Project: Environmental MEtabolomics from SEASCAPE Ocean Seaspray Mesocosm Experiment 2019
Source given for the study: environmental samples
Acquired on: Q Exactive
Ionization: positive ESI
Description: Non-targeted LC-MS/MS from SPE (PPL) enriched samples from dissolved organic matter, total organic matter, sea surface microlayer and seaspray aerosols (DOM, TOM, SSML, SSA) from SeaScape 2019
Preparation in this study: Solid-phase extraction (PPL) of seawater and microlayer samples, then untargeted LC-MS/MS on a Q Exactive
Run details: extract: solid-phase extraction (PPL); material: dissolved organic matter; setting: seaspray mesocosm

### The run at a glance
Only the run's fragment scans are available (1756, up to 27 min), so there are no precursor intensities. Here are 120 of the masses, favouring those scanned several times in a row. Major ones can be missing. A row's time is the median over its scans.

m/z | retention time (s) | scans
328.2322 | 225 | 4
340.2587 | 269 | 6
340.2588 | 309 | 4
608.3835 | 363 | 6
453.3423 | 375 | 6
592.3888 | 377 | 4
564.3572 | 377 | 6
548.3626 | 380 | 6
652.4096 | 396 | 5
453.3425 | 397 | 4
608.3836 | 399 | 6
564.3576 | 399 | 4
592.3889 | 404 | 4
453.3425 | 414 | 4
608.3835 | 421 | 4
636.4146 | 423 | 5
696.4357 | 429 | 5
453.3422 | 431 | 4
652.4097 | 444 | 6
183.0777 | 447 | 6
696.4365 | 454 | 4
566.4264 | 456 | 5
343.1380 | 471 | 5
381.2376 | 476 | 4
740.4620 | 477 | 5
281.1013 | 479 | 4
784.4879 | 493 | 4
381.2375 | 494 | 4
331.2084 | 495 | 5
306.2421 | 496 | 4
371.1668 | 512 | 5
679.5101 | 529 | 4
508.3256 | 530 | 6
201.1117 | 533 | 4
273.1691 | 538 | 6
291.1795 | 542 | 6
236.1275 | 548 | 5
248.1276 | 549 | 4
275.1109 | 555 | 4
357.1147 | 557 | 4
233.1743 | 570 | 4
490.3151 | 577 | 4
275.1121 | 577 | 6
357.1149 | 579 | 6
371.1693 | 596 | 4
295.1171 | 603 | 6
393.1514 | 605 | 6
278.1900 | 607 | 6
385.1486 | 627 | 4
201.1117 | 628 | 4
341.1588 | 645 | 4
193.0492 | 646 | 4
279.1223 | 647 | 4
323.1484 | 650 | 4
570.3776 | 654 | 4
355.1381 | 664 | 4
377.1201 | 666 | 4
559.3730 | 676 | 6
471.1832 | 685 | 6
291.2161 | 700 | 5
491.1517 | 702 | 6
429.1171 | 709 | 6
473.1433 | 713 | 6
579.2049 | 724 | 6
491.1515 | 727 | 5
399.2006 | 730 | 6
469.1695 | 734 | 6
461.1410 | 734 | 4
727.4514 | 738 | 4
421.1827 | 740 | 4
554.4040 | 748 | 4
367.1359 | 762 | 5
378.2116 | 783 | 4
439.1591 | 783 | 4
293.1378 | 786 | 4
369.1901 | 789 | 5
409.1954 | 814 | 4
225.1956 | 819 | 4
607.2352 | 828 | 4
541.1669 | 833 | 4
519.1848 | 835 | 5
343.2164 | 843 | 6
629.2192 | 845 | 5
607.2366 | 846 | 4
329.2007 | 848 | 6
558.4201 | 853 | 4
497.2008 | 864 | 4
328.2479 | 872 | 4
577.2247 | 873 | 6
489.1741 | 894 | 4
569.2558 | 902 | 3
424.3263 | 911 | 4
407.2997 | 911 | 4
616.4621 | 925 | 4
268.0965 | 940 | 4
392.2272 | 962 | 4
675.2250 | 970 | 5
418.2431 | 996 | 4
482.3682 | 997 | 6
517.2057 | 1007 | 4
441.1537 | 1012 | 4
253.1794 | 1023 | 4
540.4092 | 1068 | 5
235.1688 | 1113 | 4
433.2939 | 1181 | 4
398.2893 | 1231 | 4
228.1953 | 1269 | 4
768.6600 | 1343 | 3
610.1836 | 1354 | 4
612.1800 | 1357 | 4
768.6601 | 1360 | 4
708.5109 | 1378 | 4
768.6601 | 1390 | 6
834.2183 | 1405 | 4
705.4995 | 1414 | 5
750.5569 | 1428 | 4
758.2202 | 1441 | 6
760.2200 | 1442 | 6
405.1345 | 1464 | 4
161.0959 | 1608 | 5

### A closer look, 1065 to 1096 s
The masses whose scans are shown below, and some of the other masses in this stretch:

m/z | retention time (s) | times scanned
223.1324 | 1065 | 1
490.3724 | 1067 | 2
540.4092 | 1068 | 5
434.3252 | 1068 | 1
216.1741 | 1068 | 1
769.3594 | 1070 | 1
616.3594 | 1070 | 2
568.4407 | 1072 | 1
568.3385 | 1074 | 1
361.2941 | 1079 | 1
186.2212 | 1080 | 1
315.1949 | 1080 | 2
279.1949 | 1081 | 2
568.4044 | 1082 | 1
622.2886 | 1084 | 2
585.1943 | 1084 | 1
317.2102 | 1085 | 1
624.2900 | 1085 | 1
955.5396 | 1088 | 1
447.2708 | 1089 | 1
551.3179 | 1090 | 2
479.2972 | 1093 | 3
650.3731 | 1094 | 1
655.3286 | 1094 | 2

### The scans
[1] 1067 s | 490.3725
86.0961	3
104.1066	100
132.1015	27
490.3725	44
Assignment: [M+H]+ of C26H51NO7; probably LDGCC 16:0, CCCCCCCCCCCCCCCC(=O)OCC(O)COC(OCC[N+](C)(C)C)C(=O)[O-] or a near isomer.
Annotated peaks: 104.1066 C5H14NO+ | 132.1015 C6H14NO2+ | 490.3725 C26H52NO7+ precursor

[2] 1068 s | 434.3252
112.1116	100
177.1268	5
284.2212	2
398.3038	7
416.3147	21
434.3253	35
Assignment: Ion formula C26H44NO4+; adduct and structure open. Class: Steroids and steroid derivatives.
Annotated peaks: 112.1116 C7H14N+ | 177.1268 C12H17O+ | 398.3038 C26H40NO2+ (loss of 2 H2O) | 416.3147 C26H42NO3+ (loss of H2O) | 434.3253 C26H44NO4+ precursor

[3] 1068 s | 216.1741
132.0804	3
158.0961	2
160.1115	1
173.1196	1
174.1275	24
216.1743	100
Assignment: Ion formula C15H22N+; adduct and structure open.
Annotated peaks: 132.0804 C9H10N+ (loss of C6H12) | 158.0961 C11H12N+ (loss of C4H10) | 174.1275 C12H16N+ (loss of C3H6) | 216.1743 C15H22N+ precursor

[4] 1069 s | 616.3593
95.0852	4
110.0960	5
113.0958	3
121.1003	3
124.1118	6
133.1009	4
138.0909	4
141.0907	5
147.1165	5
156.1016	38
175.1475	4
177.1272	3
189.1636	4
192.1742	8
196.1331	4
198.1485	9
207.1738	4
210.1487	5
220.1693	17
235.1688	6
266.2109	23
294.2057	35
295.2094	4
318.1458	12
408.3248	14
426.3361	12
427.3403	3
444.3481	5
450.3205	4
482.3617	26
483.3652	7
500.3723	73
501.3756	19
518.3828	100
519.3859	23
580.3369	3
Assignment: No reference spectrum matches. Tentative formulas, best first: C33H55KNO7+, score 0.09. Losses from the precursor: H3PO4 to 518.3828. Low-mass fragments fit 156.1016 C8H14NO2+, 141.0907 C8H13O2+, 124.1118 C8H14N+, 110.0960 C7H12N+.

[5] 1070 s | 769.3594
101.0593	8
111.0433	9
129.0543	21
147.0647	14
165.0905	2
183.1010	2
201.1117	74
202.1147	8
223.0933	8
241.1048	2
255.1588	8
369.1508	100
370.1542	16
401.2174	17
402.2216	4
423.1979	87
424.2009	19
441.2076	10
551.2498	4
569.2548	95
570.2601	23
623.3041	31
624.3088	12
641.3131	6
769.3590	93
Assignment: Ion C36H58NaO16+, likely [M+Na]+ of C36H58O16; structure open. This ion alone may not settle the call.
Annotated peaks: 101.0593 C5H9O2+ | 111.0433 C6H7O2+ | 129.0543 C6H9O3+ | 147.0647 C6H11O4+ | 201.1117 C10H17O4+ | 223.0933 C10H16NaO4+ | 255.1588 C14H23O4+ | 369.1508 C16H26NaO8+ | 423.1979 C20H32NaO8+ | 441.2076 C20H34NaO9+ | 569.2548 C26H42NaO12+ | 623.3041 C32H47O12+ | 769.3590 C36H58NaO16+ precursor

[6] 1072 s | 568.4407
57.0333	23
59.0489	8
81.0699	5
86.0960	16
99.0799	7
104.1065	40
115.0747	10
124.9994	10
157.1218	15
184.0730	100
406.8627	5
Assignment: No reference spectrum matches. Formula: undetermined. Low-mass fragments fit 157.1218 C9H17O2+, 115.0747 C6H11O2+, 104.1065 C5H14NO+, 99.0799 C6H11O+, 86.0960 C5H12N+, 81.0699 C6H9+, 59.0489 C3H7O+, 57.0333 C3H5O+.

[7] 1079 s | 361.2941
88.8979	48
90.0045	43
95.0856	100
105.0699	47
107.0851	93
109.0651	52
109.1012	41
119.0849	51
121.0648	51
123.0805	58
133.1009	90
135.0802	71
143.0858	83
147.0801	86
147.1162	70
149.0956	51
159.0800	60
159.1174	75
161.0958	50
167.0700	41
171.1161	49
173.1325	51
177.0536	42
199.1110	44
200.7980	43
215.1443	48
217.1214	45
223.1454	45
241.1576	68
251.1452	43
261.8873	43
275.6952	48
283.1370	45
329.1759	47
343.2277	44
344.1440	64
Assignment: Best ion formula, uncertain: C20H41O5+. This scan alone may not settle the call.
Annotated peaks: 95.0856 C7H11+ | 105.0699 C8H9+ | 107.0851 C8H11+ | 109.0651 C7H9O+ | 109.1012 C8H13+ | 119.0849 C9H11+ | 121.0648 C8H9O+ | 123.0805 C8H11O+ | 133.1009 C10H13+ | 135.0802 C9H11O+ | 143.0858 C11H11+ | 147.0801 C10H11O+ | 147.1162 C11H15+ | 149.0956 C10H13O+ | 161.0958 C11H13O+ | 171.1161 C13H15+ | 173.1325 C13H17+

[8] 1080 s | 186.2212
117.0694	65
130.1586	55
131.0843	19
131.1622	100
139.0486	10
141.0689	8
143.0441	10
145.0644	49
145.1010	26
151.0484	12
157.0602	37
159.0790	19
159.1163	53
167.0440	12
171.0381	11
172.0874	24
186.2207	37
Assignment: Best ion formula, uncertain: C12H28N+. Some main peaks are unassigned, so the spectrum may be mixed.

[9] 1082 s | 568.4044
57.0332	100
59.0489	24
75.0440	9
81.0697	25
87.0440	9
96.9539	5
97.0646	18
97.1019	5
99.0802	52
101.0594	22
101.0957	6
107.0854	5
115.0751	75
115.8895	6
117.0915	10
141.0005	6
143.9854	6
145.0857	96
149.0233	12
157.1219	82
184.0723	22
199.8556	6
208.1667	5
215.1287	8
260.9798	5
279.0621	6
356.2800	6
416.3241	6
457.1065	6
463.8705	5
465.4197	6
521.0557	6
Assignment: Ion C28H58NO10+, likely [M+NH4]+ of C28H54O10; structure open.
Annotated peaks: 57.0332 C3H5O+ | 59.0489 C3H7O+ | 75.0440 C3H7O2+ | 81.0697 C6H9+ | 87.0440 C4H7O2+ | 97.0646 C6H9O+ | 97.1019 C7H13+ | 99.0802 C6H11O+ | 101.0594 C5H9O2+ | 101.0957 C6H13O+ | 107.0854 C8H11+ | 115.0751 C6H11O2+ | 117.0915 C6H13O2+ | 145.0857 C7H13O3+ | 149.0233 C8H5O3+ | 157.1219 C9H17O2+

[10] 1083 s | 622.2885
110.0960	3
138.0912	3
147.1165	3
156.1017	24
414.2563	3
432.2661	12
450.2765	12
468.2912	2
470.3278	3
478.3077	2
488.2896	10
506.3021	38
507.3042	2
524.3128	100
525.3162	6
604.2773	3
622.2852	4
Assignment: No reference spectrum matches. Formula: undetermined. Losses from the precursor: H3PO4 to 524.3128. Low-mass fragments fit 156.1017 C8H14NO2+.

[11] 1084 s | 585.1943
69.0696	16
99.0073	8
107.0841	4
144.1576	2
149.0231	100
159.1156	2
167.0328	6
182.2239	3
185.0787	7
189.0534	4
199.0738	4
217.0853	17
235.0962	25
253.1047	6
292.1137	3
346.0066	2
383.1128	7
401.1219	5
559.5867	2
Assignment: Ion C30H33O12+, likely [M+H]+ of C30H32O12; structure open. Class: Carboxylic acids and derivatives.
Annotated peaks: 69.0696 C5H9+ | 99.0073 C4H3O3+ | 149.0231 C8H5O3+ | 167.0328 C8H7O4+ | 217.0853 C13H13O3+ | 235.0962 C13H15O4+ | 401.1219 C21H21O8+ (loss of C9H12O4)

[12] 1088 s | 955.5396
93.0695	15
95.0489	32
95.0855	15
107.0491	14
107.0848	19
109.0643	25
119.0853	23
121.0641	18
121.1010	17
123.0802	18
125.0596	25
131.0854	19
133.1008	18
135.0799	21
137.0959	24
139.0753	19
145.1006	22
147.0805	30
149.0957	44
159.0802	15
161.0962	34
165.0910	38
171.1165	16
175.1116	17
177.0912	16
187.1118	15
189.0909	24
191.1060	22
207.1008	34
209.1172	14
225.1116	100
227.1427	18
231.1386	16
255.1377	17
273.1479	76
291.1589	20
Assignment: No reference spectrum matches. Formula: undetermined. Low-mass fragments fit 171.1165 C13H15+, 165.0910 C10H13O2+, 149.0957 C10H13O+, 145.1006 C11H13+, 139.0753 C8H11O2+, 137.0959 C9H13O+, 135.0799 C9H11O+, 133.1008 C10H13+, 131.0854 C10H11+, 125.0596 C7H9O2+, 123.0802 C8H11O+, 121.1010 C9H13+, 121.0641 C8H9O+, 119.0853 C9H11+, 109.0643 C7H9O+, 107.0848 C8H11+, 107.0491 C7H7O+, 95.0855 C7H11+, 95.0489 C6H7O+, 93.0695 C7H9+.

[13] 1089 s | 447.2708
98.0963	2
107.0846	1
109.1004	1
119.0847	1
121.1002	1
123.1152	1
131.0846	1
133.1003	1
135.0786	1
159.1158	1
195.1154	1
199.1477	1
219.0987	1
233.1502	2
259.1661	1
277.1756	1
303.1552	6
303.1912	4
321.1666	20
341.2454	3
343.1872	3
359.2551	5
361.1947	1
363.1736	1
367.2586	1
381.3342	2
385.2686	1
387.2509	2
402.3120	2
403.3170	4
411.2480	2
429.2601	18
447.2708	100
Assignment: Ion C24H40NaO6+, likely [M+Na]+ of C24H40O6; structure open.
Annotated peaks: 109.1004 C8H13+ | 133.1003 C10H13+ | 233.1502 C13H22NaO2+ | 259.1661 C15H24NaO2+ (loss of C9H16O4) | 303.1552 C16H24NaO4+ (loss of C8H16O2) | 321.1666 C16H26NaO5+ (loss of C8H14O) | 343.1872 C19H28NaO4+ (loss of C5H12O2) | 359.2551 C21H36NaO3+ (loss of C3H4O3) | 367.2586 C23H36NaO2+ (loss of CH4O4) | 387.2509 C24H35O4+ | 429.2601 C24H38NaO5+ (loss of H2O) | 447.2708 C24H40NaO6+ precursor

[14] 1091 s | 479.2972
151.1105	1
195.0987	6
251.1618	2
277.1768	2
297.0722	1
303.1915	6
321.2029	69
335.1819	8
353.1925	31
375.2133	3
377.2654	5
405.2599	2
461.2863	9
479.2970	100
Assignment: Ion C25H44NaO7+, likely [M+Na]+ of C25H44O7; structure open.
Annotated peaks: 195.0987 C9H16NaO3+ | 303.1915 C17H28NaO3+ (loss of C8H16O4) | 321.2029 C17H30NaO4+ (loss of C8H14O3) | 335.1819 C17H28NaO5+ (loss of C8H16O2) | 353.1925 C17H30NaO6+ (loss of C8H14O) | 375.2133 C20H32NaO5+ (loss of C5H12O2) | 377.2654 C21H38NaO4+ (loss of C4H6O3) | 461.2863 C25H42NaO6+ (loss of H2O) | 479.2970 C25H44NaO7+ precursor

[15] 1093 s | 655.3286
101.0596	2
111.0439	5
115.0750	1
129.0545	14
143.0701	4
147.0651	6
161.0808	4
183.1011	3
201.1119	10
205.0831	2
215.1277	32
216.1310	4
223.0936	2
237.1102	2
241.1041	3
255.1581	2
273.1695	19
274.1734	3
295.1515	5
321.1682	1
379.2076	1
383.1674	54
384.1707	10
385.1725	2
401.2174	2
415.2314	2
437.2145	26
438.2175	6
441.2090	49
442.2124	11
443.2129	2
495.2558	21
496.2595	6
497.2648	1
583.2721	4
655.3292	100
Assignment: Ion C31H52NaO13+, likely [M+Na]+ of C31H52O13; structure open.
Annotated peaks: 111.0439 C6H7O2+ | 129.0545 C6H9O3+ | 143.0701 C7H11O3+ | 147.0651 C6H11O4+ | 161.0808 C7H13O4+ | 183.1011 C10H15O3+ | 201.1119 C10H17O4+ | 215.1277 C11H19O4+ | 241.1041 C10H18NaO5+ | 255.1581 C14H23O4+ | 273.1695 C14H25O5+ | 295.1515 C14H24NaO5+ | 383.1674 C17H28NaO8+ | 441.2090 C20H34NaO9+ | 495.2558 C24H40NaO9+ (loss of C7H12O4) | 655.3292 C31H52NaO13+ precursor

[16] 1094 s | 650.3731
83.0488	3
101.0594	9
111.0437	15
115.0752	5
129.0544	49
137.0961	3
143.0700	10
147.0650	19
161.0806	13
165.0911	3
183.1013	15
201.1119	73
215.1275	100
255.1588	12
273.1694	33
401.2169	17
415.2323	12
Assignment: Elutes with scan 15, and the two masses fit one molecule, C31H52O13, as [M+Na]+ there and [M+NH4]+ here. That would make the ion C31H56NO13+.
Annotated peaks: 101.0594 C5H9O2+ | 111.0437 C6H7O2+ | 115.0752 C6H11O2+ | 129.0544 C6H9O3+ | 143.0700 C7H11O3+ | 147.0650 C6H11O4+ | 161.0806 C7H13O4+ | 183.1013 C10H15O3+ | 201.1119 C10H17O4+ | 215.1275 C11H19O4+ | 255.1588 C14H23O4+ | 273.1694 C14H25O5+ | 401.2169 C20H33O8+ | 415.2323 C21H35O8+

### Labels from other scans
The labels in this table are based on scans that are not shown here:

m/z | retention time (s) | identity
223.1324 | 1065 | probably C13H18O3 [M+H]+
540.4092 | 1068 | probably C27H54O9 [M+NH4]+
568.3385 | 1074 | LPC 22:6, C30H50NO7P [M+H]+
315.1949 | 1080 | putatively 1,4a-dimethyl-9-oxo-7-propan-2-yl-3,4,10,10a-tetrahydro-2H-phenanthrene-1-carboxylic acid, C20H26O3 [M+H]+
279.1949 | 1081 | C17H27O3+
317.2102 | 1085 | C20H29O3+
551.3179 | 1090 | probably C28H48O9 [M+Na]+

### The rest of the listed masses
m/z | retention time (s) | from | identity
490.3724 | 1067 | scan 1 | likely LDGCC 16:0 or an isomer, C26H51NO7 [M+H]+
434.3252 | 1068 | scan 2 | C26H44NO4+
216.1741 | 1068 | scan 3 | C15H22N+
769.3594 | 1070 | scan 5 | probably C36H58O16 [M+Na]+
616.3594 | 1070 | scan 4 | no label
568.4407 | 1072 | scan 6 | no label
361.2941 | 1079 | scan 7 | tentatively C20H41O5+
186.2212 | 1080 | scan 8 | tentatively C12H28N+ (the spectrum may be mixed)
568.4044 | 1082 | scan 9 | probably C28H54O10 [M+NH4]+
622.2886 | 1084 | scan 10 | no label
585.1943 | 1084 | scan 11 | probably C30H32O12 [M+H]+
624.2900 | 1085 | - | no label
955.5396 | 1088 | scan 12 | no label
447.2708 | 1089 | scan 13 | probably C24H40O6 [M+Na]+
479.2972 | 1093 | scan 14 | probably C25H44O7 [M+Na]+
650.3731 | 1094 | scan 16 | probably C31H52O13 [M+NH4]+
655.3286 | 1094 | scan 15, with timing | probably [M+Na]+ of the molecule that gives 650.3731 (C31H52O13)

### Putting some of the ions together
- At 1094 s, 2 masses probably come from one molecule, C31H52O13: 650.3731 [M+NH4]+ and 655.3286 [M+Na]+.